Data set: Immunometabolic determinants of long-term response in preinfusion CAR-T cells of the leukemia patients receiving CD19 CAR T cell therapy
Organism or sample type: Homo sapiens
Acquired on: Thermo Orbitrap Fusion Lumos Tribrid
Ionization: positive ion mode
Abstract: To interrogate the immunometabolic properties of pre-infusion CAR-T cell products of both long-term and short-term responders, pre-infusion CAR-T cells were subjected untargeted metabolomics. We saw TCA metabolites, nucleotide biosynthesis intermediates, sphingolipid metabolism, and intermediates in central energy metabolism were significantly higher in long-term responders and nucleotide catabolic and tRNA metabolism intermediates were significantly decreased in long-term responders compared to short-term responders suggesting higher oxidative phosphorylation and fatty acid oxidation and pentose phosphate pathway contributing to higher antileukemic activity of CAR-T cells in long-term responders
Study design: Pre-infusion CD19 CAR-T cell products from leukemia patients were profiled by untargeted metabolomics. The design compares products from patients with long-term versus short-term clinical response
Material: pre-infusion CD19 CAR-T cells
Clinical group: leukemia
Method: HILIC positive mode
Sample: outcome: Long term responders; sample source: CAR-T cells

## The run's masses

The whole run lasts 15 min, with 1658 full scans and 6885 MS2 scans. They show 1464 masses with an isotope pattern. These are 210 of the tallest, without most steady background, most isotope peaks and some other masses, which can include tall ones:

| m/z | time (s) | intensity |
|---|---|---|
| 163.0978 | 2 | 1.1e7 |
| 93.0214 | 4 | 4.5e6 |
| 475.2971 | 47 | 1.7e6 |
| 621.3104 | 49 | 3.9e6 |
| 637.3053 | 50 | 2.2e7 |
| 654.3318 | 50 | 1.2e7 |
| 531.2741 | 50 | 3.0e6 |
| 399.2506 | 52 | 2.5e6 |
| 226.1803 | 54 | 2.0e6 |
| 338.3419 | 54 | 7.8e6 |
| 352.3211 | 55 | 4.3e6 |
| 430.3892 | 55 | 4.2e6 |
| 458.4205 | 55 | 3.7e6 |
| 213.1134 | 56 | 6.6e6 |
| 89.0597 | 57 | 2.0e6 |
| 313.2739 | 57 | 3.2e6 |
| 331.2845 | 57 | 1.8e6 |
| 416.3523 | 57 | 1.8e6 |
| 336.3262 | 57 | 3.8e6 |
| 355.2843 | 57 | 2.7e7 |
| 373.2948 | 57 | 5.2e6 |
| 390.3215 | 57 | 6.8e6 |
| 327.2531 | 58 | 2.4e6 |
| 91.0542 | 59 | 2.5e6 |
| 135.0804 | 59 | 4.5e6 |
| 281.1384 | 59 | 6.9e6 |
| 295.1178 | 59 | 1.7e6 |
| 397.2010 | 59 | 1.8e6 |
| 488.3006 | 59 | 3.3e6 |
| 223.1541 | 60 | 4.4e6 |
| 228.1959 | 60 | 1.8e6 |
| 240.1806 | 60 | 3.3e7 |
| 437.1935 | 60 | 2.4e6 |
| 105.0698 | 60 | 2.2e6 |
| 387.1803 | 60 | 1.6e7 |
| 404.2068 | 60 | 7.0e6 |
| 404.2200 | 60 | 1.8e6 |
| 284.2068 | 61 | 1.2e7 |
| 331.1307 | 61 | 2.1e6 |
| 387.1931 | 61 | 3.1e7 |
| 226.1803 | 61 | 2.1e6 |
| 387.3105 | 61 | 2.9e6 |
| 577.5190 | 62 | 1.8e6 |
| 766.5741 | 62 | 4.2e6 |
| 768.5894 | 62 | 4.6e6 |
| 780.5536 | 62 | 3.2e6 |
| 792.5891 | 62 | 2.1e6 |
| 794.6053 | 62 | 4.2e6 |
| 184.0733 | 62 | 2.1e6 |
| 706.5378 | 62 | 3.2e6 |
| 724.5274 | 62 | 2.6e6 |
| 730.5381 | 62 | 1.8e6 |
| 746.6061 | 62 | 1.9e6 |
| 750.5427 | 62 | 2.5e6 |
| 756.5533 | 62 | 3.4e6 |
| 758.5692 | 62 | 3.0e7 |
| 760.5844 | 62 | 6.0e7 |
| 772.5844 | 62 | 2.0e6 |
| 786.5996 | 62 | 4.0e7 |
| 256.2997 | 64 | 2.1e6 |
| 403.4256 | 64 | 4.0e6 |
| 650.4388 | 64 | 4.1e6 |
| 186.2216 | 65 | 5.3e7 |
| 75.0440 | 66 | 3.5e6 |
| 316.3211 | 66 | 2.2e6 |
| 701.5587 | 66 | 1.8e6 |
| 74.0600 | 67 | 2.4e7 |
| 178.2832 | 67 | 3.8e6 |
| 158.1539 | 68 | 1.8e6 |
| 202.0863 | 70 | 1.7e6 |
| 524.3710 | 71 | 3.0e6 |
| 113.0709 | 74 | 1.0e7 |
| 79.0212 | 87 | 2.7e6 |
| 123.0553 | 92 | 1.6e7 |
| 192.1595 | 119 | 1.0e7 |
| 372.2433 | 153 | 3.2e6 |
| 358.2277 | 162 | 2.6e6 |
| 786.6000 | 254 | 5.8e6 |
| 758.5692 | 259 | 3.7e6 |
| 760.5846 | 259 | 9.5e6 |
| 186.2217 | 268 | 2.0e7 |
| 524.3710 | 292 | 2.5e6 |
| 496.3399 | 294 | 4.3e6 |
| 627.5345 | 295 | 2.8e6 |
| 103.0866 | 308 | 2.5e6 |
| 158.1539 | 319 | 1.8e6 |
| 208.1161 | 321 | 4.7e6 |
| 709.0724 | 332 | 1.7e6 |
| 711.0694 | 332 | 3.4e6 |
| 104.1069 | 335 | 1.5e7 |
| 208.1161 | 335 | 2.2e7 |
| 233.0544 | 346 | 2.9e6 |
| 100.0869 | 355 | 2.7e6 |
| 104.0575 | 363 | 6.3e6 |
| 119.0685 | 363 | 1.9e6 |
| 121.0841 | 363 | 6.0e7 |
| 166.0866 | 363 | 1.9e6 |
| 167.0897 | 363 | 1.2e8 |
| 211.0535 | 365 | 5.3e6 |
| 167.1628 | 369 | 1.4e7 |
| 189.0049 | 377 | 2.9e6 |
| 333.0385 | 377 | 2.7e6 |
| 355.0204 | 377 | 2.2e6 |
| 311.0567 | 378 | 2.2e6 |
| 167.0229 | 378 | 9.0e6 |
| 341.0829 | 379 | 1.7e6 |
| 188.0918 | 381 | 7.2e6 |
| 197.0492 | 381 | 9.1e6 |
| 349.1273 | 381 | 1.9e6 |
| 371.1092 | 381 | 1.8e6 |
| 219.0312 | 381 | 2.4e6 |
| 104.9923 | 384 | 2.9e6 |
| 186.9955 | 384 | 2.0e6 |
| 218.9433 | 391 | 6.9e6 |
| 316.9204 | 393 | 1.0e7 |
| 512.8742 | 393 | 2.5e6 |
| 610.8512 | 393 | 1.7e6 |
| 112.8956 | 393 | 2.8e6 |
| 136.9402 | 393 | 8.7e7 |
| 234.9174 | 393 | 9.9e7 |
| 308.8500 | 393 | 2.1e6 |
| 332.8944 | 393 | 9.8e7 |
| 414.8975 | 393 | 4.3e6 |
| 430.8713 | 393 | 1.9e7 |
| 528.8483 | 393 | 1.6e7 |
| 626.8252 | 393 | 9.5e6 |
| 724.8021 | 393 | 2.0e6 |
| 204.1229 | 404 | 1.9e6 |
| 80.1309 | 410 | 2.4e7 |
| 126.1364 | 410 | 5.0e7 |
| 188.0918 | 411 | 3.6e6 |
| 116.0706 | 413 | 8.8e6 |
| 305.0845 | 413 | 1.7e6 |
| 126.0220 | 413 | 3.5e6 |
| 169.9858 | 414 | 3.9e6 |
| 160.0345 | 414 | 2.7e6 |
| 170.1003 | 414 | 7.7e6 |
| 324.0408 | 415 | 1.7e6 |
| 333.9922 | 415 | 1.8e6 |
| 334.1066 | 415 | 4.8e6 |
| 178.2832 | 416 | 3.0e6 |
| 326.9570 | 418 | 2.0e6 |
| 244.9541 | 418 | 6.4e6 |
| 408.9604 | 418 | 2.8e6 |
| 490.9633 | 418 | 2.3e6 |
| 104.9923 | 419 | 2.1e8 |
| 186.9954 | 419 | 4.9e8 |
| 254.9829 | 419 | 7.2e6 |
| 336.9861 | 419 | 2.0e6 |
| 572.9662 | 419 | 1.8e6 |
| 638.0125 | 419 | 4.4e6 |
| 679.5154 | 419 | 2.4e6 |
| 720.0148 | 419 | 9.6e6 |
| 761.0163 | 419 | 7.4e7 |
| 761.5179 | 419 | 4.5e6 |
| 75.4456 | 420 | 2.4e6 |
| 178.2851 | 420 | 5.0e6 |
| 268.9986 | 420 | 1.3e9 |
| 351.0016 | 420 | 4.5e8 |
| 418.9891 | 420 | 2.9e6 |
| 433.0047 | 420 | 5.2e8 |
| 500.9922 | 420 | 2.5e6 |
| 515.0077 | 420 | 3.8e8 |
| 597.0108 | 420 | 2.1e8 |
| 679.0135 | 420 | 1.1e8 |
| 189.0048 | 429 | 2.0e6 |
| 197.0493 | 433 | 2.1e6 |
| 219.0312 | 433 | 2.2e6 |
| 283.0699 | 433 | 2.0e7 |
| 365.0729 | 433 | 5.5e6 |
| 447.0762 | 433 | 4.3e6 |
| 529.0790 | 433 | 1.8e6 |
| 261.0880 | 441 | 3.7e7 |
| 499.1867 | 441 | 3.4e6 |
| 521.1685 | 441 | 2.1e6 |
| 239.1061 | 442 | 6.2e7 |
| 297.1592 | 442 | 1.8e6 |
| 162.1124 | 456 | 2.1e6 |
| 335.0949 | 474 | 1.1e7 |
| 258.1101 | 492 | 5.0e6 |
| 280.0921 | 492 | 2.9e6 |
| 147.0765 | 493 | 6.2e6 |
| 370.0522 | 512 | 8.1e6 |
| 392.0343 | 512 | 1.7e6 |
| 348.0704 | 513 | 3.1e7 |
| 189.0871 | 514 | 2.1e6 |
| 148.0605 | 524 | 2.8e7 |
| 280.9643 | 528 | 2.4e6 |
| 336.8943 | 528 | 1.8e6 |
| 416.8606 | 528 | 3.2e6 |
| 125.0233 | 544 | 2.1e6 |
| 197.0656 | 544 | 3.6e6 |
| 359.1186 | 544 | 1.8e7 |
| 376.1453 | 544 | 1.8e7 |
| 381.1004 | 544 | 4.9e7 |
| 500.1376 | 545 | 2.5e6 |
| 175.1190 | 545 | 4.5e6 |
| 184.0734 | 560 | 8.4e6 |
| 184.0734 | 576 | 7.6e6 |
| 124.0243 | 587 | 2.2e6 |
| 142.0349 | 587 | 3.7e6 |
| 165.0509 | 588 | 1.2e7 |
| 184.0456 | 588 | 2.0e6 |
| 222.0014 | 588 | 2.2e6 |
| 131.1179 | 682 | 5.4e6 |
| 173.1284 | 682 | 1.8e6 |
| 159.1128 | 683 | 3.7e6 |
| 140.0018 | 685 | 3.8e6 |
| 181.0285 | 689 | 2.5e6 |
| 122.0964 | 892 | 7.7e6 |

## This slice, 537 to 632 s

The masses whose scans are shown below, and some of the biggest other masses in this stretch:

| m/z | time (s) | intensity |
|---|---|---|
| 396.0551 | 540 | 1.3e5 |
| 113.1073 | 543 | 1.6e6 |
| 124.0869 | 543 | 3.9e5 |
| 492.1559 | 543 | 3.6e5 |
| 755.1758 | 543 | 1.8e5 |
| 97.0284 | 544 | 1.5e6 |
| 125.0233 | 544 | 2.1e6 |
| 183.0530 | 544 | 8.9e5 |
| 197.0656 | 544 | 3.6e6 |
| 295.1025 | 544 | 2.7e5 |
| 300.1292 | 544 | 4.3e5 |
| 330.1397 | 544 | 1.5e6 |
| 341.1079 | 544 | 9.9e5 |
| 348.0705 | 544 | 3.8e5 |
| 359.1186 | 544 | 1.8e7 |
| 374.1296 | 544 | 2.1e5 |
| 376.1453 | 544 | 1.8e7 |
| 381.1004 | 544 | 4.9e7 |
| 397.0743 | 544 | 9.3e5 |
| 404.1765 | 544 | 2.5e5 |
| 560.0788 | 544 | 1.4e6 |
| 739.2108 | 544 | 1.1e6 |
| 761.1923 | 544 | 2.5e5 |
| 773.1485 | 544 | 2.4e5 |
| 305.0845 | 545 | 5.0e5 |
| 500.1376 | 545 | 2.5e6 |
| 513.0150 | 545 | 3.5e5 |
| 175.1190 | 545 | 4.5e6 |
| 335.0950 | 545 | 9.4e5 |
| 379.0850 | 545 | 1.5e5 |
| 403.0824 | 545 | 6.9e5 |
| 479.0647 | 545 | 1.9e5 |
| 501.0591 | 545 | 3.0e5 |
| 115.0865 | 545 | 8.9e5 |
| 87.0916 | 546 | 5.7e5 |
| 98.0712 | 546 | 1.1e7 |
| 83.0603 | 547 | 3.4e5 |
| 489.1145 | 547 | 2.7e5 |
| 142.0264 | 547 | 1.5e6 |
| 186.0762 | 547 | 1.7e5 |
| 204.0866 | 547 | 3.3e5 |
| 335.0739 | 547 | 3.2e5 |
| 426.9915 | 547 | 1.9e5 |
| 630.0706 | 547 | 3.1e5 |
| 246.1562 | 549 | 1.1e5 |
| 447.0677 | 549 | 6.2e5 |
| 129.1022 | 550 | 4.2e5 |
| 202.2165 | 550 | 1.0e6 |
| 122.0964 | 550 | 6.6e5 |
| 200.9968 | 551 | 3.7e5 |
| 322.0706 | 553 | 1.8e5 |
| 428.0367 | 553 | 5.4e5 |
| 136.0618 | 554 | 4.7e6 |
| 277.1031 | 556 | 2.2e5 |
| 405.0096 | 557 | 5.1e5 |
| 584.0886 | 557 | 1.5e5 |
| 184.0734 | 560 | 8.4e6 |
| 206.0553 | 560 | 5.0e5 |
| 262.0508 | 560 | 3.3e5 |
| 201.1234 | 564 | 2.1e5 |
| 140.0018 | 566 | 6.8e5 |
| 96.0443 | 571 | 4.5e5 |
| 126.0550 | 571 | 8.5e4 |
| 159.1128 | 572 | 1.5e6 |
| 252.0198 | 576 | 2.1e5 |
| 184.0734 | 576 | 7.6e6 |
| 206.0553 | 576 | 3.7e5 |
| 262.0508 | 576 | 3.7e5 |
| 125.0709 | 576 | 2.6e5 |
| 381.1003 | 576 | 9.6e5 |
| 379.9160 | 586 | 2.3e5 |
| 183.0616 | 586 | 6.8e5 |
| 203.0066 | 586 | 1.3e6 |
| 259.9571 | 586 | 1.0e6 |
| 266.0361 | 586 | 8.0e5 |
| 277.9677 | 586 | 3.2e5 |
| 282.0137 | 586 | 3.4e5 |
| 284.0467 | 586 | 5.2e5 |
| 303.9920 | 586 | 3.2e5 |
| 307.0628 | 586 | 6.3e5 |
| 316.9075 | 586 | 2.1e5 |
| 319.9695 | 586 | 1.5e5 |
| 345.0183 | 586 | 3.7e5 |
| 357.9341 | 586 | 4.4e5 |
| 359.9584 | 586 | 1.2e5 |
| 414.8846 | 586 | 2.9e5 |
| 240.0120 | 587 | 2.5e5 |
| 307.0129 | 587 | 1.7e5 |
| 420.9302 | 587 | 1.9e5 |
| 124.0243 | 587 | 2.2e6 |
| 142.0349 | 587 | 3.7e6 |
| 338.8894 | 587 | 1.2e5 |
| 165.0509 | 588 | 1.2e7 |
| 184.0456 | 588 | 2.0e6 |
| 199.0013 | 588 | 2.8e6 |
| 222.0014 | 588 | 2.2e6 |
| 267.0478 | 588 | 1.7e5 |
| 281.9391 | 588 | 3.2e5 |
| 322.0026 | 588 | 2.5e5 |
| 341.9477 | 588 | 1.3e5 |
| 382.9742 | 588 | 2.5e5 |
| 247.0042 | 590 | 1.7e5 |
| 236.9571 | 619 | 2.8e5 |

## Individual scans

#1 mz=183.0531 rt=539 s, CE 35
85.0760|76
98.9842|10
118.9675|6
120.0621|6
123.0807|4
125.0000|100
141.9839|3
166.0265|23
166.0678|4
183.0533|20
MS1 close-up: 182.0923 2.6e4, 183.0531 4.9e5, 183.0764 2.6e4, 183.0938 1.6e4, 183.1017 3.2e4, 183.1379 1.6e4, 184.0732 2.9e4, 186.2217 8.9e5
Ion C6H12KN2O2+, likely [M+K]+ of C6H12N2O2; structure open. Another ion of the same compound would help confirm this.
Fragment ions: 85.0760 C4H9N2+ (C2H3KO2 lost); 98.9842 C2H4KO2+ (C4H8N2 lost); 125.0000 C4H6KO2+ (C2H6N2 lost); 166.0265 C6H9KNO2+ (NH3 lost); 183.0533 C6H12KN2O2+ precursor

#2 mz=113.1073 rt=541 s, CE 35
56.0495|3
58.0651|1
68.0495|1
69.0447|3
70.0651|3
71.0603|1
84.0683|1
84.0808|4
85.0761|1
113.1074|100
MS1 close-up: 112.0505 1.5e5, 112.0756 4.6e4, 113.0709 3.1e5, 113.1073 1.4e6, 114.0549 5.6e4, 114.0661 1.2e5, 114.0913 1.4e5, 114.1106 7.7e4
Level 3: C6H12N2 | [M+H]+ | 1,4-Diazabicyclo[2.2.2]octane or isomer | C1CN2CCN1CC2. Class: Organoheterocyclic compounds > Diazinanes.
Fragment ions: 56.0495 C3H6N+ (C3H7N lost); 58.0651 C3H8N+ (C3H5N lost); 70.0651 C4H8N+ (C2H5N lost); 84.0808 C5H10N+ (CH3N lost); 113.1074 C6H13N2+ precursor

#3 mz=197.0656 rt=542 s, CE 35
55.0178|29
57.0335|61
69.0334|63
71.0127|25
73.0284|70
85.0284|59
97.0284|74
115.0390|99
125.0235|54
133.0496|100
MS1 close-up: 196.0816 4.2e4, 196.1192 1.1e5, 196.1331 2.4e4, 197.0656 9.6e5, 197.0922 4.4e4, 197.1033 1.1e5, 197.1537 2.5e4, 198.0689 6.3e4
Likely Gluconic acid, O=C(O)C(O)C(O)C(O)C(O)CO or a close isomer (C6H12O7, [M+H]+). Likely class: Organooxygen compounds.
Fragment ions: 55.0178 C3H3O+; 57.0335 C3H5O+ (C3H8O6 lost); 69.0334 C4H5O+; 71.0127 C3H3O2+; 73.0284 C3H5O2+ (C3H8O5 lost); 85.0284 C4H5O2+; 97.0284 C5H5O2+; 115.0390 C5H7O3+; 125.0235 C6H5O3+; 133.0496 C5H9O4+ (CH2O2 + H2O lost)

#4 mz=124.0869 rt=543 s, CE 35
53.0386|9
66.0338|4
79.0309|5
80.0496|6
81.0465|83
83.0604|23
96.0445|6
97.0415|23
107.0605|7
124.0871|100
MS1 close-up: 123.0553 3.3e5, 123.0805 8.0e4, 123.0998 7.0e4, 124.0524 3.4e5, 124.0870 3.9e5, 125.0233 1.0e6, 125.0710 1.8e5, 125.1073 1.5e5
Ion C6H10N3+, likely [M+H]+ of C6H9N3; structure open. The spectrum may be mixed.

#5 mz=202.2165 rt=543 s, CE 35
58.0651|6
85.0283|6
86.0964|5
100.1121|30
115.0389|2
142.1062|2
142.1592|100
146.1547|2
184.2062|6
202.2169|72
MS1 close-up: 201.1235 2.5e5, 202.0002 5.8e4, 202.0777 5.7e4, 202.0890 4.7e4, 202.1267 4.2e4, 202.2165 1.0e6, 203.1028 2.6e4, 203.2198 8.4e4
Ion C12H28NO+, likely [M+H]+ of C12H27NO; structure open.
Fragment ions: 58.0651 C3H8N+ (C9H20O lost); 86.0964 C5H12N+ (C7H16O lost); 100.1121 C6H14N+ (C6H14O lost); 142.1592 C9H20N+ (C3H8O lost); 184.2062 C12H26N+ (H2O lost); 202.2169 C12H28NO+ precursor
Structure candidates for C12H27NO [M+H]+, most likely first: 4-(dibutylamino)butan-2-ol, CCCCN(CCCC)CCC(C)O (in silico) 16%; not listed 84%

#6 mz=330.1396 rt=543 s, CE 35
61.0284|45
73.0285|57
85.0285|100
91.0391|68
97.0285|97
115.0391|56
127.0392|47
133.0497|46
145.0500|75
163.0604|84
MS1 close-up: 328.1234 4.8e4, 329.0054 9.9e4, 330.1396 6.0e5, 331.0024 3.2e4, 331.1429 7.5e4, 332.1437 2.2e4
Ion C11H24NO10+, likely [M+NH4]+ of C11H20O10; structure open.
Fragment ions: 61.0284 C2H5O2+; 73.0285 C3H5O2+; 85.0285 C4H5O2+; 91.0391 C3H7O3+; 97.0285 C5H5O2+; 115.0391 C5H7O3+; 127.0392 C6H7O3+; 133.0497 C5H9O4+ (C6H15NO6 lost); 145.0500 C6H9O4+; 163.0604 C6H11O5+ (C5H13NO5 lost)
Structure candidates for C11H20O10 [M+NH4]+, most likely first: Vicianose, OC1COC(OCC2OC(O)C(O)C(O)C2O)C(O)C1O 14%; Glcp-(1<->1)-Xylp, OCC1OC(OC2OCC(O)C(O)C2O)C(O)C(O)C1O 7%; Galactose-beta-1,4-xylose, OCC1OC(OC2COC(O)C(O)C2O)C(O)C(O)C1O 7%; sambubiose, OCC1OC(O)C(OC2OCC(O)C(O)C2O)C(O)C1O 4%; beta-Gal-(1->3)-Ara, OCC1OC(OC2C(O)COC(O)C2O)C(O)C(O)C1O 4%; not listed 64%

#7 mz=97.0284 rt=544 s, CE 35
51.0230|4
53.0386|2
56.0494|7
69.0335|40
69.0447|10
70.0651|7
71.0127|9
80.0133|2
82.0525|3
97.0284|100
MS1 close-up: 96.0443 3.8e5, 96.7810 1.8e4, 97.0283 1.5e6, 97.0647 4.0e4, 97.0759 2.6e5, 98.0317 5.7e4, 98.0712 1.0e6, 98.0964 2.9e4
Elutes with scan 3, which has this ion among its fragments, so it may be a piece broken off in the ion source. Going by this scan only: Losses from the precursor: CO to 69.0335. Small ions: 71.0127 C3H3O2+, 69.0335 C4H5O+, 53.0386 C4H5+, 51.0230 C4H3+.

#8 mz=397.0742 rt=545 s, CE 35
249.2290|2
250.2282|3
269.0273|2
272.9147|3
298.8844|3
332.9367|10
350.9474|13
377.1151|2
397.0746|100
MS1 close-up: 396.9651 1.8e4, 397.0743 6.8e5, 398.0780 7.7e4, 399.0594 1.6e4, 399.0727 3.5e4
Ion formula C12H22KO12+; adduct and structure open. Another ion of the same compound would help confirm this.

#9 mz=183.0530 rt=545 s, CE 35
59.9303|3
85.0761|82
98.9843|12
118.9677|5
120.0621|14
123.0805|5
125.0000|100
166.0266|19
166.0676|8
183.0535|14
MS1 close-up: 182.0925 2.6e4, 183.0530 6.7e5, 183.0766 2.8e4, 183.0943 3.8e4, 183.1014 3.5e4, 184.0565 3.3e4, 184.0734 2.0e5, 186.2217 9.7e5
Ion C6H12KN2O2+, likely [M+K]+ of C6H12N2O2; structure open. Likely class: Carboxylic acids and derivatives. Another ion of the same compound would help confirm this.
Fragment ions: 85.0761 C4H9N2+ (C2H3KO2 lost); 98.9843 C2H4KO2+ (C4H8N2 lost); 125.0000 C4H6KO2+ (C2H6N2 lost); 166.0266 C6H9KNO2+ (NH3 lost); 183.0535 C6H12KN2O2+ precursor

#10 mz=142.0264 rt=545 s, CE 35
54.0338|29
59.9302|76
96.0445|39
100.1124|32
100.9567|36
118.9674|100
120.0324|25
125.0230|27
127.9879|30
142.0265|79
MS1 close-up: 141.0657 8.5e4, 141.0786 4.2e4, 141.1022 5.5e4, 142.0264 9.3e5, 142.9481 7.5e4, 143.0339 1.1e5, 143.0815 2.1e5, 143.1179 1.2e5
Likely inorganic or metal-containing ion.

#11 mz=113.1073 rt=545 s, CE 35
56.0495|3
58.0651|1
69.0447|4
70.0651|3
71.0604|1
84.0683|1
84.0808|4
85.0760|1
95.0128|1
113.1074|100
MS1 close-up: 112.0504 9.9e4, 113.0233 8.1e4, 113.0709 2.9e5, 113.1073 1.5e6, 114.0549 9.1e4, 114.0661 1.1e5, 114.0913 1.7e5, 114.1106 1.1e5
Level 3: C6H12N2 | [M+H]+ | 1,4-Diazabicyclo[2.2.2]octane or isomer | C1CN2CCN1CC2. (Diazinanes).
Fragment ions: 56.0495 C3H6N+ (C3H7N lost); 58.0651 C3H8N+ (C3H5N lost); 70.0651 C4H8N+ (C2H5N lost); 84.0808 C5H10N+ (CH3N lost); 113.1074 C6H13N2+ precursor

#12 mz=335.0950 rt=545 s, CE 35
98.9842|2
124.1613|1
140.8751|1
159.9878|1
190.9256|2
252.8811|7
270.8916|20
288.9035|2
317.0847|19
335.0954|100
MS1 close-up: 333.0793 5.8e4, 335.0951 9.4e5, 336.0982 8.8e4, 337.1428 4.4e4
Appears at about the same time as scan 6, and together they fit one molecule, C11H20O10, as [M+NH4]+ there and [M+Na]+ here. That would make the ion C11H20NaO10+.

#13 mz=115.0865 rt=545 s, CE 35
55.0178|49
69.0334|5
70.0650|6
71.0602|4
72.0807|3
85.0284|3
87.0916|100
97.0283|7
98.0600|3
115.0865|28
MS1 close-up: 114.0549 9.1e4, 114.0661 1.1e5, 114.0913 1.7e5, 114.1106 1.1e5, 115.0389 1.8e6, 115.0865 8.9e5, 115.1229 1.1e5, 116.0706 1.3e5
Ion C5H11N2O+, likely [M+H]+ of C5H10N2O; structure open.
Fragment ions: 55.0178 C3H3O+ (C2H8N2 lost); 69.0334 C4H5O+ (CH6N2 lost); 70.0650 C4H8N+ (CH3NO lost); 87.0916 C4H11N2+ (CO lost); 115.0865 C5H11N2O+ precursor
Structure candidates for C5H10N2O [M+H]+, most likely first: 1-piperazinecarboxaldehyde, O=CN1CCNCC1 18%; not listed 82%

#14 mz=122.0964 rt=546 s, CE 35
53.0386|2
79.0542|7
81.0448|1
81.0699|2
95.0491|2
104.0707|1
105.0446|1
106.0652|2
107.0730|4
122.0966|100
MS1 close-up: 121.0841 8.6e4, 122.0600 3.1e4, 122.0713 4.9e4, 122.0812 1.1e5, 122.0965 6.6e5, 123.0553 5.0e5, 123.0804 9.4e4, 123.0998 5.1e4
Ion C8H12N+, likely [M+H]+ of C8H11N; structure open. Likely class: Pyridines and derivatives.
Fragment ions: 53.0386 C4H5+ (C4H7N lost); 79.0542 C6H7+ (C2H5N lost); 81.0699 C6H9+ (C2H3N lost); 106.0652 C7H8N+ (CH4 lost); 107.0730 C7H9N+•; 122.0966 C8H12N+ precursor
Structure candidates for C8H11N [M+H]+, most likely first: 2,4,6-Trimethylpyridine, Cc1cc(C)nc(C)c1 41%; 2,3,6-trimethylpyridine, Cc1ccc(C)c(C)n1 6%; not listed 53%

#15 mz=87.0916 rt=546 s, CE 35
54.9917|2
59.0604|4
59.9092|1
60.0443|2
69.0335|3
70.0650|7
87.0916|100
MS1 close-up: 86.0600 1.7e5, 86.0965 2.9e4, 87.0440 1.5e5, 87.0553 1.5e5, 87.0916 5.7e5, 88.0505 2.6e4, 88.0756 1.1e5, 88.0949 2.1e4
Ion C4H11N2+, likely [M+H]+ of C4H10N2; structure open. A better scan would help confirm this.
Fragment ions: 59.0604 C2H7N2+ (C2H4 lost); 70.0650 C4H8N+ (NH3 lost); 87.0916 C4H11N2+ precursor

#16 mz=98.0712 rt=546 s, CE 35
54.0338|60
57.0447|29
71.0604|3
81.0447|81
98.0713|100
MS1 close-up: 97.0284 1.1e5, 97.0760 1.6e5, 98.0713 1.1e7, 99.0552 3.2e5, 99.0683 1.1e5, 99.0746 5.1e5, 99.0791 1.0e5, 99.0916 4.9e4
Ion formula C4H8N3+; adduct and structure open.
Fragment ions: 54.0338 C3H4N+ (CH4N2 lost); 57.0447 C2H5N2+ (C2H3N lost); 81.0447 C4H5N2+ (NH3 lost); 98.0713 C4H8N3+ precursor

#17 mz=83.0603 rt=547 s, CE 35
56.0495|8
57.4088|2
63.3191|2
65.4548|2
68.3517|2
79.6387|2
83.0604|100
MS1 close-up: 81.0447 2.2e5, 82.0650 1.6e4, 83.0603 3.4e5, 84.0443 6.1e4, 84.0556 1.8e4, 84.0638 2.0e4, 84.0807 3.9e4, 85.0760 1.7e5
Ion formula C4H7N2+; adduct and structure open. A better scan would help confirm this.

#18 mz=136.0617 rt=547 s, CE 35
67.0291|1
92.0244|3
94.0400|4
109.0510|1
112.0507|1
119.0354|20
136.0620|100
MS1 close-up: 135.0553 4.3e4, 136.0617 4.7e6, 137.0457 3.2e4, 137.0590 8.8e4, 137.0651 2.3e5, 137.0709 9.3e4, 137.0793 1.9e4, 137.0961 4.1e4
[M+H]+, C5H5N5, Nc1ncnc2[nH]cnc12, Adenine [level 2].
Fragment ions: 67.0291 C3H3N2+ (C2H3N3 lost); 92.0244 C4H2N3+ (CH4N2 lost); 94.0400 C4H4N3+ (CH2N2 lost); 109.0510 C4H5N4+ (HCN lost); 119.0354 C5H3N4+ (NH3 lost); 136.0620 C5H6N5+ precursor

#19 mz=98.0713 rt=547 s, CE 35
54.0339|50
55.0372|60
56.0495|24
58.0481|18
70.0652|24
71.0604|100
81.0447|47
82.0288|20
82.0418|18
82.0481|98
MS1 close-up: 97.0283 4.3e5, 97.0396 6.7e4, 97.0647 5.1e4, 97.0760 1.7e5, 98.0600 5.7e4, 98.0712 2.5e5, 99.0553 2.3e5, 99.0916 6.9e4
Ion C4H8N3+, likely [M+H]+ of C4H7N3; structure open.
Fragment ions: 54.0339 C3H4N+ (CH4N2 lost); 56.0495 C3H6N+ (CH2N2 lost); 71.0604 C3H7N2+ (HCN lost); 81.0447 C4H5N2+ (NH3 lost)
Structure candidates for C4H7N3 [M+H]+, most likely first: 5-methyl-1H-pyrazol-3-amine, Cc1cc(N)n[nH]1 9%; 3-cyanopropanimidamide, N#CCCC(=N)N 6%; not listed 85%

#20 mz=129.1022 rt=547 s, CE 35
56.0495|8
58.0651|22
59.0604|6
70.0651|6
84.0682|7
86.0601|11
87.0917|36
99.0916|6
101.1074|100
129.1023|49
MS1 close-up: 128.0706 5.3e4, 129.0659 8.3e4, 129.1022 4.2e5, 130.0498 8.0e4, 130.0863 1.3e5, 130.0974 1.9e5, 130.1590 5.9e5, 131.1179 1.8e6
Ion C6H13N2O+, likely [M+H]+ of C6H12N2O; structure open.
Fragment ions: 56.0495 C3H6N+ (C3H7NO lost); 58.0651 C3H8N+ (C3H5NO lost); 59.0604 C2H7N2+ (C4H6O lost); 70.0651 C4H8N+ (C2H5NO lost); 86.0601 C4H8NO+ (C2H5N lost); 87.0917 C4H11N2+ (C2H2O lost); 99.0916 C5H11N2+ (CH2O lost); 101.1074 C5H13N2+ (CO lost); 129.1023 C6H13N2O+ precursor
Structure candidates for C6H12N2O [M+H]+, most likely first: 4-methylpiperazine-1-carbaldehyde, CN1CCN(C=O)CC1 35%; 1-Acetylpiperazine, CC(=O)N1CCNCC1 4%; not listed 61%

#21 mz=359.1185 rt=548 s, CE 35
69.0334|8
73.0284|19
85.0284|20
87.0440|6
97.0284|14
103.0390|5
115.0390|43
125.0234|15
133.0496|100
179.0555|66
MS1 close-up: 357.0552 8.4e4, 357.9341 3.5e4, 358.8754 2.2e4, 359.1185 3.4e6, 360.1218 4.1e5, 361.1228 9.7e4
Appears at about the same time as scan 8, and together they fit one molecule, C12H22O12, as [M+K]+ there and [M+H]+ here. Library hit: Lactobionic acid; C12H22O12; [M+H]+; O=C(O)C(O)C(O)C(OC1OC(CO)C(O)C(O)C1O)C(O)CO. Stereochemistry is not determined.
Fragment ions: 69.0334 C4H5O+; 73.0284 C3H5O2+; 85.0284 C4H5O2+; 87.0440 C4H7O2+; 97.0284 C5H5O2+; 103.0390 C4H7O3+; 115.0390 C5H7O3+; 125.0234 C6H5O3+; 133.0496 C5H9O4+; 179.0555 C6H11O6+ (C6H12O6 lost)

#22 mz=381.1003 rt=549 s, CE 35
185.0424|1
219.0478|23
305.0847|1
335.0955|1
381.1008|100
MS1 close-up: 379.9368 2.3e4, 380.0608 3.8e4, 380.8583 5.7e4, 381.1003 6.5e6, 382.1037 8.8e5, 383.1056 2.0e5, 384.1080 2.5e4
Comes out with scan 21, and the two masses fit one molecule, C12H22O12, as [M+H]+ there and [M+Na]+ here. Tentatively Lactobionic acid, O=C(O)C(O)C(O)C(OC1OC(CO)C(O)C(O)C1O)C(O)CO or a related isomer (C12H22O12, [M+Na]+).
Fragment ions: 185.0424 C6H10NaO5+ (C6H12O7 lost); 219.0478 C6H12NaO7+ (C6H10O5 lost); 335.0955 C11H20NaO10+ (CH2O2 lost); 381.1008 C12H22NaO12+ precursor

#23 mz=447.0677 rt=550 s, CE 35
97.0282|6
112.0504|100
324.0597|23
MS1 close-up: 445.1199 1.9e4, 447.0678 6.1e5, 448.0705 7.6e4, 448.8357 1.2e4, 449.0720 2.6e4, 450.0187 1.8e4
Likely Cdp-ethanolamine, NCCOP(=O)(O)OP(=O)(O)OCC1OC(n2ccc(N)nc2=O)C(O)C1O or a close isomer (C11H20N4O11P2, [M+H]+). Likely class: Pyrimidine nucleotides.
Fragment ions: 97.0282 C5H5O2+; 112.0504 C4H6N3O+; 324.0597 C9H15N3O8P+ (C2H6NO3P lost)
Structure candidates for C11H20N4O11P2 [M+H]+, most likely first: Cdp-ethanolamine, NCCOP(=O)(O)OP(=O)(O)OCC1OC(n2ccc(N)nc2=O)C(O)C1O 49%; NCCOP(=O)(OCC1OC(n2ccc(N)nc2=O)C(O)C1O)OP(=O)(O)O 4%; not listed 47%

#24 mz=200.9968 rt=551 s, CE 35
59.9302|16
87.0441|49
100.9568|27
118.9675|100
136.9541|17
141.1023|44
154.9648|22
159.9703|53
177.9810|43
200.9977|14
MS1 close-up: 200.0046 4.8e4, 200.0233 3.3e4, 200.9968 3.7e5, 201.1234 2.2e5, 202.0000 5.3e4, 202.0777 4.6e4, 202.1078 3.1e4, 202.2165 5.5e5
Likely inorganic or metal-containing ion.

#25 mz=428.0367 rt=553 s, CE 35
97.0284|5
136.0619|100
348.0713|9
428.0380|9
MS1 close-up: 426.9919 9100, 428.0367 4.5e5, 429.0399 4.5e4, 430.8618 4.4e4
[M+H]+ of C10H15N5O10P2; best candidate, uncertain: Adenosine 5'-diphosphate, Nc1ncnc2c1ncn2C1OC(COP(=O)(O)OP(=O)(O)O)C(O)C1O. Likely class: Purine nucleotides.
Fragment ions: 97.0284 C5H5O2+; 136.0619 C5H6N5+; 348.0713 C10H15N5O7P+ (HPO3 lost); 428.0380 C10H16N5O10P2+ precursor
Structure candidates for C10H15N5O10P2 [M+H]+, most likely first: Adenosine 5'-diphosphate, Nc1ncnc2c1ncn2C1OC(COP(=O)(O)OP(=O)(O)O)C(O)C1O 61%; Adenosine 3',5'-diphosphate, Nc1ncnc2c1ncn2C1OC(COP(=O)(O)O)C(OP(=O)(O)O)C1O 5%; not listed 34%

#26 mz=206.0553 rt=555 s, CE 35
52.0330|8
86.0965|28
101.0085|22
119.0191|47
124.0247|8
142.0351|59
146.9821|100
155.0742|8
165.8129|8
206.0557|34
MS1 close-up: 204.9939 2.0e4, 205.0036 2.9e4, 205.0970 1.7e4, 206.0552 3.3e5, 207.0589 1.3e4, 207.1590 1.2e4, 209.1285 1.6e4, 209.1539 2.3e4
Likely Phosphocholine, C[N+](C)(C)CCOP(=O)([O-])O (C5H14NO4P, [M+Na]+).
Fragment ions: 86.0965 C5H12N+ (H2NaO4P lost); 146.9821 C2H5NaO4P+ (C3H9N lost); 206.0557 C5H14NNaO4P+ precursor
Structure candidates for C5H14NO4P [M+Na]+, most likely first: Phosphocholine, C[N+](C)(C)CCOP(=O)([O-])O 81%; not listed 19%

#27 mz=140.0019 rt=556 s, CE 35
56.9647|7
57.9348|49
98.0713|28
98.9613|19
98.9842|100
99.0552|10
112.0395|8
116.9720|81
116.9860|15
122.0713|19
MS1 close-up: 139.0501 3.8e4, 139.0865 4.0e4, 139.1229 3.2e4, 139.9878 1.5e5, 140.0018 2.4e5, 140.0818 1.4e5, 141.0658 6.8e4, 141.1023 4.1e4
Likely inorganic or metal-containing ion. A better scan would help confirm this. The spectrum may be mixed.

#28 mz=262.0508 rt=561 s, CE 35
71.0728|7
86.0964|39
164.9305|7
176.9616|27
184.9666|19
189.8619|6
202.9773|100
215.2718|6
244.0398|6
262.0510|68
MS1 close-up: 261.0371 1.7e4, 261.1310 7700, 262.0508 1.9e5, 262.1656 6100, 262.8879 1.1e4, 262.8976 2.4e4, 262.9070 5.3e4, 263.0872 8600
Losses from the precursor: C3H9N to 202.9773. Candidate ion formulas, none certain: C6H17NO6PS+ 0.66; C11H13NNaO3S+ 0.09. If C6H17NO6PS+: assigned ions: 244.0398 C6H15NO5PS+, 202.9773 C3H8O6PS+, 184.9666 C3H6O5PS+, 176.9616 CH6O6PS+, 86.0964 C5H12N+.

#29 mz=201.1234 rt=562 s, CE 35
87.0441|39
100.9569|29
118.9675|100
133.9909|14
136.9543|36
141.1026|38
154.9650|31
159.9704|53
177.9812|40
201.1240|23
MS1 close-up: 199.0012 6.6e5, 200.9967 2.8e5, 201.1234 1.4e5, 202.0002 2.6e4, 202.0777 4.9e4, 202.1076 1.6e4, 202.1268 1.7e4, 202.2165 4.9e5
Ion formula probably C9H17N2O3+. Much of the strong signal is not assigned to this ion. The spectrum may be mixed.

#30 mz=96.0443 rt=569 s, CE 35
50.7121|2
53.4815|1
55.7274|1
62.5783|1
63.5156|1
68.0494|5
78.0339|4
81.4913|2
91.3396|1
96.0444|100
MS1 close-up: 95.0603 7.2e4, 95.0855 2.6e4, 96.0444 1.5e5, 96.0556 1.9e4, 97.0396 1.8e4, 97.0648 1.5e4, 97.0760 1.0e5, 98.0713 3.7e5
Ion formula C5H6NO+; adduct and structure open. Possibly formed in the source.

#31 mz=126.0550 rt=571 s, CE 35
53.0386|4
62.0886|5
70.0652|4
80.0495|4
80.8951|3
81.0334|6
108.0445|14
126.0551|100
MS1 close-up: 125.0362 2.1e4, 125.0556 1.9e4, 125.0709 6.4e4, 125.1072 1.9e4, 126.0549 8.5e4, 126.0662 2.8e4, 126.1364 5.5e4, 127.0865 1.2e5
Ion C6H8NO2+, likely [M+H]+ of C6H7NO2; structure open.
Fragment ions: 53.0386 C4H5+ (C2H3NO2 lost); 70.0652 C4H8N+ (C2O2 lost); 80.0495 C5H6N+ (CH2O2 lost); 81.0334 C5H5O+ (CH3NO lost); 108.0445 C6H6NO+ (H2O lost); 126.0551 C6H8NO2+ precursor
Structure candidates for C6H7NO2 [M+H]+, most likely first: 3-aminobenzene-1,2-diol, Nc1cccc(O)c1O 11%; aminohydroquinone, Nc1cc(O)ccc1O 4%; 6-(hydroxymethyl)pyridin-3-ol, OCc1ccc(O)cn1 4%; not listed 81%

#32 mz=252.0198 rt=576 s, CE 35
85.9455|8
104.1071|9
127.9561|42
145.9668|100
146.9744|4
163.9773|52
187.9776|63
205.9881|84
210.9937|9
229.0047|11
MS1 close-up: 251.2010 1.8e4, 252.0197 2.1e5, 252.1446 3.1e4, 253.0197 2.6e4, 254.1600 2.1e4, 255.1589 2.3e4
Likely inorganic or metal-containing ion.

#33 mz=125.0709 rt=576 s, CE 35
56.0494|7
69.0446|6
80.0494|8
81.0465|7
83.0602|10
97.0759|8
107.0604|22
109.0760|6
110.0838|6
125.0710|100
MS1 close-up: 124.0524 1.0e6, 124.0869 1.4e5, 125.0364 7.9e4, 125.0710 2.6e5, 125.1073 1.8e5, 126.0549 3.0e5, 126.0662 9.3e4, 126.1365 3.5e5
Ion C6H9N2O+, likely [M+H]+ of C6H8N2O; structure open. The spectrum may be mixed.
Fragment ions: 56.0494 C3H6N+ (C3H3NO lost); 69.0446 C3H5N2+ (C3H4O lost); 80.0494 C5H6N+ (CH3NO lost); 83.0602 C4H7N2+ (C2H2O lost); 97.0759 C5H9N2+ (CO lost); 107.0604 C6H7N2+ (H2O lost); 125.0710 C6H9N2O+ precursor
Structure candidates for C6H8N2O [M+H]+, most likely first: 2,4-diaminophenol, Nc1ccc(O)c(N)c1 32%; CC(O)c1cnccn1 3%; not listed 65%

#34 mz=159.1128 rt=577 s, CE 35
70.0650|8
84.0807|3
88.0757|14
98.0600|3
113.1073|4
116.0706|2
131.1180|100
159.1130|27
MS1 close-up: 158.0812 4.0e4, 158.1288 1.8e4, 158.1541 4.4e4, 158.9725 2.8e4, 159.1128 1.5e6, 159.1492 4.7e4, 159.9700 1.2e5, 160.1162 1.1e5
Likely 4-(2-hydroxyethyl)piperazine-1-carbaldehyde, O=CN1CCN(CCO)CC1 (C7H14N2O2, [M+H]+). Likely class: Diazinanes.
Fragment ions: 70.0650 C4H8N+ (C3H7NO2 lost); 88.0757 C4H10NO+ (C3H5NO lost); 113.1073 C6H13N2+ (CH2O2 lost); 131.1180 C6H15N2O+ (CO lost); 159.1130 C7H15N2O2+ precursor
Structure candidates for C7H14N2O2 [M+H]+, most likely first: 4-(2-hydroxyethyl)piperazine-1-carbaldehyde, O=CN1CCN(CCO)CC1 74%; 1-(2-hydroxyethyl)-3-methylpiperazin-2-one, CC1NCCN(CCO)C1=O 3%; not listed 23%

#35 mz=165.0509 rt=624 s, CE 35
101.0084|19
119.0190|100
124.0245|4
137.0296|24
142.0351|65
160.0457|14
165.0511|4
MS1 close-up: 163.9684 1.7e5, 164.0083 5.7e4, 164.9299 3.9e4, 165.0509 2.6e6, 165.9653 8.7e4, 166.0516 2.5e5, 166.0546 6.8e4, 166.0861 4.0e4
Probably not a sample metabolite as such: magnesium adduct ion, MgC6H9N2O2+.

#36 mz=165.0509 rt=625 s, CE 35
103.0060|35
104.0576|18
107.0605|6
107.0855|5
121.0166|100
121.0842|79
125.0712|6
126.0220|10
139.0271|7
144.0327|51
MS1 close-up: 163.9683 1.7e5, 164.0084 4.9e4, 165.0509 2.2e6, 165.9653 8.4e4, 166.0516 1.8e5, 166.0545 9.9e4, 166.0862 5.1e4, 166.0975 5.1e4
Probably not a sample metabolite as such: magnesium adduct ion, MgC6H9N2O2+. A better scan would help confirm this.

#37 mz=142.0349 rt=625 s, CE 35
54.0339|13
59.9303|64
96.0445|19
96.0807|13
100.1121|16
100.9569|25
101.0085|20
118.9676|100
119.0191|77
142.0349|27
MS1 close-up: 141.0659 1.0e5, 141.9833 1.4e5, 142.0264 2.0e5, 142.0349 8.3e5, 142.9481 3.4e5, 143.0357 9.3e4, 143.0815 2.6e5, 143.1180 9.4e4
Unassigned.

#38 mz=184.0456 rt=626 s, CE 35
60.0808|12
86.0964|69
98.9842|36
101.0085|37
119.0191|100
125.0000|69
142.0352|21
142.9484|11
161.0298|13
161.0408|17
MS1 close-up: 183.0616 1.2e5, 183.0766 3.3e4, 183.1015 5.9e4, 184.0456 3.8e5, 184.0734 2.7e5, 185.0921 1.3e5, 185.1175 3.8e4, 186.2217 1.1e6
Losses from the precursor: C2H2O to 142.0352.

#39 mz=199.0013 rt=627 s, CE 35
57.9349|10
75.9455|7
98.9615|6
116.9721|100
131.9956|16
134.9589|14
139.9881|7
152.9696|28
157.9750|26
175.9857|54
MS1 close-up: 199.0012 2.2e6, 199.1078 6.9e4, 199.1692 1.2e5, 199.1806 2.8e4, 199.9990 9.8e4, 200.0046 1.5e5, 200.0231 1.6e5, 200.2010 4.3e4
Likely inorganic or metal-containing ion.

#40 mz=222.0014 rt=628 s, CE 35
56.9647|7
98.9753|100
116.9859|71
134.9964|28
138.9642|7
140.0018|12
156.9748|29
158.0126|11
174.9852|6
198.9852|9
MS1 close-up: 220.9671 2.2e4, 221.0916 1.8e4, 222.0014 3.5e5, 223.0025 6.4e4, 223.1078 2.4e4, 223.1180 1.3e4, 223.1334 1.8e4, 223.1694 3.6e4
Likely inorganic or metal-containing ion.

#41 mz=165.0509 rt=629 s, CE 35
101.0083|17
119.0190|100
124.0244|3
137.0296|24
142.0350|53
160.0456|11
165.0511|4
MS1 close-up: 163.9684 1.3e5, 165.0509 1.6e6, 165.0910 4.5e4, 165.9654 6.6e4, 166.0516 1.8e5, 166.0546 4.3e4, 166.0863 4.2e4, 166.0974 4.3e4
Probably not a sample metabolite as such: magnesium adduct ion, MgC6H9N2O2+.

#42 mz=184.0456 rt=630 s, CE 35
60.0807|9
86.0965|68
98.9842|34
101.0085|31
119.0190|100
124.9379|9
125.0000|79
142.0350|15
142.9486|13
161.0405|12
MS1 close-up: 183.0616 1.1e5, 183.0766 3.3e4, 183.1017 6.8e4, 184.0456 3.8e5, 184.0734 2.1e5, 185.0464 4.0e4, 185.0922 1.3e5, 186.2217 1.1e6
Losses from the precursor: C2H2O to 142.0350.

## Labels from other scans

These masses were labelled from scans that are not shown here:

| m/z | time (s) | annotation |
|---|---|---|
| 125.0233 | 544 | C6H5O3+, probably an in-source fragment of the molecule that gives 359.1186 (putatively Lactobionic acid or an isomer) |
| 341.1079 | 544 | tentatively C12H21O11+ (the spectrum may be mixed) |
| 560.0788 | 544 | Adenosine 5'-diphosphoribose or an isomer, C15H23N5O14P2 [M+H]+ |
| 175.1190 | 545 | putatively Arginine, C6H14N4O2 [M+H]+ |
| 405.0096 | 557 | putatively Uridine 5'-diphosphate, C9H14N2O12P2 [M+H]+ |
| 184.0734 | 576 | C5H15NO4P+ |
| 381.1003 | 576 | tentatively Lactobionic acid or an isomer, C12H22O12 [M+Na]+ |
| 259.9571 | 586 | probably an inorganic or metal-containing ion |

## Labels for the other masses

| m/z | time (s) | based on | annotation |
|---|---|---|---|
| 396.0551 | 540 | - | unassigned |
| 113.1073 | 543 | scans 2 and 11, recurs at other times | tentatively 1,4-Diazabicyclo[2.2.2]octane or an isomer, C6H12N2 [M+H]+, usually a lab contaminant (perhaps background, or a peak's tail) |
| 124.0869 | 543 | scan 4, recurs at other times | probably C6H9N3 [M+H]+ (the spectrum may be mixed) (perhaps background, or a peak's tail) |
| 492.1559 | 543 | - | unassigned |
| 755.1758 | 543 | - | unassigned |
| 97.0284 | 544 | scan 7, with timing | probably an in-source fragment of the molecule that gives 359.1186 (putatively Lactobionic acid or an isomer) |
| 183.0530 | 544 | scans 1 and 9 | probably C6H12N2O2 [M+K]+ |
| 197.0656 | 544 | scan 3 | likely Gluconic acid or an isomer, C6H12O7 [M+H]+ |
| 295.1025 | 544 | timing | probably [M+H-H2O]+ of the molecule that gives 330.1397 (C11H20O10) |
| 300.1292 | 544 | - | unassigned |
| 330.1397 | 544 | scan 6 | probably C11H20O10 [M+NH4]+ |
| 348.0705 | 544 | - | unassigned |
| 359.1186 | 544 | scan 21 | putatively Lactobionic acid or an isomer, C12H22O12 [M+H]+ |
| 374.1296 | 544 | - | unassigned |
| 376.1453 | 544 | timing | probably [M+NH4]+ of the molecule that gives 359.1186 (putatively Lactobionic acid or an isomer) |
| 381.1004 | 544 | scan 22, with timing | probably [M+Na]+ of the molecule that gives 359.1186 (putatively Lactobionic acid or an isomer) |
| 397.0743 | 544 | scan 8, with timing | probably [M+K]+ of the molecule that gives 359.1186 (putatively Lactobionic acid or an isomer) |
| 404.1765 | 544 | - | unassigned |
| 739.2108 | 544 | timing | probably [2M+Na]+ of the molecule that gives 359.1186 (putatively Lactobionic acid or an isomer) |
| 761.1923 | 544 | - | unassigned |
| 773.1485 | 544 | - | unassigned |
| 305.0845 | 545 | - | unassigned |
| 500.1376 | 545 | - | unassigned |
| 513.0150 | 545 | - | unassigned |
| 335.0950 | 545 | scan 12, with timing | probably [M+Na]+ of the molecule that gives 330.1397 (C11H20O10) |
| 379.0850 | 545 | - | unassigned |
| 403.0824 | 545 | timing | probably [M+2Na-H]+ of the molecule that gives 359.1186 (putatively Lactobionic acid or an isomer) |
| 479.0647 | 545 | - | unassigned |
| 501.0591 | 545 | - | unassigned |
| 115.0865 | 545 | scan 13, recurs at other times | probably C5H10N2O [M+H]+ (perhaps background, or a peak's tail) |
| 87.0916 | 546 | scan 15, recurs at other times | probably C4H10N2 [M+H]+ (perhaps background, or a peak's tail) |
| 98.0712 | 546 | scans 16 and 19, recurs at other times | probably C4H7N3 [M+H]+ (perhaps background, or a peak's tail) |
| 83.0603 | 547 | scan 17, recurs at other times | probably C4H7N2+ (perhaps background, or a peak's tail) |
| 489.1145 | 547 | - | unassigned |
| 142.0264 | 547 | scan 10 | probably an inorganic or metal-containing ion |
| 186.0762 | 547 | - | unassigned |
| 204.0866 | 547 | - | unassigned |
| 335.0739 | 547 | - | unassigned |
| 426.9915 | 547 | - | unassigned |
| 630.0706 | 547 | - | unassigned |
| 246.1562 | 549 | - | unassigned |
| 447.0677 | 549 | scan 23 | likely Cdp-ethanolamine or an isomer, C11H20N4O11P2 [M+H]+ |
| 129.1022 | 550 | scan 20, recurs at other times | probably C6H12N2O [M+H]+ (perhaps background, or a peak's tail) |
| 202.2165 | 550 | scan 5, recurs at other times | probably C12H27NO [M+H]+ (perhaps background, or a peak's tail) |
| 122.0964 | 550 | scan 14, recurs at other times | probably C8H11N [M+H]+ (perhaps background, or a peak's tail) |
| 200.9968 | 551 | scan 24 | probably an inorganic or metal-containing ion |
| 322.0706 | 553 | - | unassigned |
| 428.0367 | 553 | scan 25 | tentatively Adenosine 5'-diphosphate, C10H15N5O10P2 [M+H]+ |
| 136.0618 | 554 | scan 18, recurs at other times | putatively Adenine, C5H5N5 [M+H]+ (perhaps background, or a peak's tail) |
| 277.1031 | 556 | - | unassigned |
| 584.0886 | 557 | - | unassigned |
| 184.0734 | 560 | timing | probably [M+H]+ of the molecule that gives 206.0553 (likely Phosphocholine) |
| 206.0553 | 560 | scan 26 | likely Phosphocholine, C5H14NO4P [M+Na]+ |
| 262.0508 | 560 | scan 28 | unassigned |
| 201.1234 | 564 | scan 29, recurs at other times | tentatively C9H17N2O3+ (the spectrum may be mixed) (perhaps background, or a peak's tail) |
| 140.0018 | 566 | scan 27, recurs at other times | probably an inorganic or metal-containing ion (perhaps background, or a peak's tail) |
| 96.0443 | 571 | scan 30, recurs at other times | probably C5H6NO+ (perhaps background, or a peak's tail) |
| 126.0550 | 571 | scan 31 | probably C6H7NO2 [M+H]+ |
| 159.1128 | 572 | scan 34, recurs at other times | likely 4-(2-hydroxyethyl)piperazine-1-carbaldehyde, C7H14N2O2 [M+H]+, usually a lab contaminant (perhaps background, or a peak's tail) |
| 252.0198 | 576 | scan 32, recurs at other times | probably an inorganic or metal-containing ion (perhaps background, or a peak's tail) |
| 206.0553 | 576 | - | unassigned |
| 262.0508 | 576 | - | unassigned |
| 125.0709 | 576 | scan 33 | probably C6H8N2O [M+H]+ (the spectrum may be mixed) |
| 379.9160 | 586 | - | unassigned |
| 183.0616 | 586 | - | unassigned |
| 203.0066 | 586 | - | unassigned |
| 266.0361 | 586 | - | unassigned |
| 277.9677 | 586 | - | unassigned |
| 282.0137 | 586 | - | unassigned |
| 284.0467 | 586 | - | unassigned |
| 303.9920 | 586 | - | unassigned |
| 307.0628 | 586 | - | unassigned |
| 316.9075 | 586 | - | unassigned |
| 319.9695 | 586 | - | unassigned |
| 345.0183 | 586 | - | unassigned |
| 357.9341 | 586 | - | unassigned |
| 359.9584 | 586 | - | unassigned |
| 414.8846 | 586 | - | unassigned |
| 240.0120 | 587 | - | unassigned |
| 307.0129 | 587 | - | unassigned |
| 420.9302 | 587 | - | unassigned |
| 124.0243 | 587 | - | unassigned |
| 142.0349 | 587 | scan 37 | unassigned |
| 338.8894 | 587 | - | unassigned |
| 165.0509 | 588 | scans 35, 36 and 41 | probably a magnesium adduct ion |
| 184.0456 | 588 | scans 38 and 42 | unassigned |
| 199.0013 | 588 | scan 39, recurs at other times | probably an inorganic or metal-containing ion (perhaps background, or a peak's tail) |
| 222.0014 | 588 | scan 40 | probably an inorganic or metal-containing ion |
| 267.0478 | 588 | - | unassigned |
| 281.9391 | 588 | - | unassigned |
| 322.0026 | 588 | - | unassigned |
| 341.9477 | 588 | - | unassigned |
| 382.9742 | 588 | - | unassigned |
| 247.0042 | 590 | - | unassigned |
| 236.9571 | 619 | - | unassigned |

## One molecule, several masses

- At 544 s, 8 masses probably come from one molecule, putatively Lactobionic acid or an isomer (C12H22O12): 359.1186 [M+H]+, 381.1004 [M+Na]+, 376.1453 [M+NH4]+, 397.0743 [M+K]+, 403.0824 [M+2Na-H]+, 739.2108 [2M+Na]+, 97.0284 fragment and 125.0233 fragment.
- At 544 s, 3 masses probably come from one molecule, C11H20O10: 330.1397 [M+NH4]+, 335.0950 [M+Na]+ and 295.1025 [M+H-H2O]+.
- At 560 s, 2 masses probably come from one molecule, likely Phosphocholine (C5H14NO4P): 206.0553 [M+Na]+ and 184.0734 [M+H]+.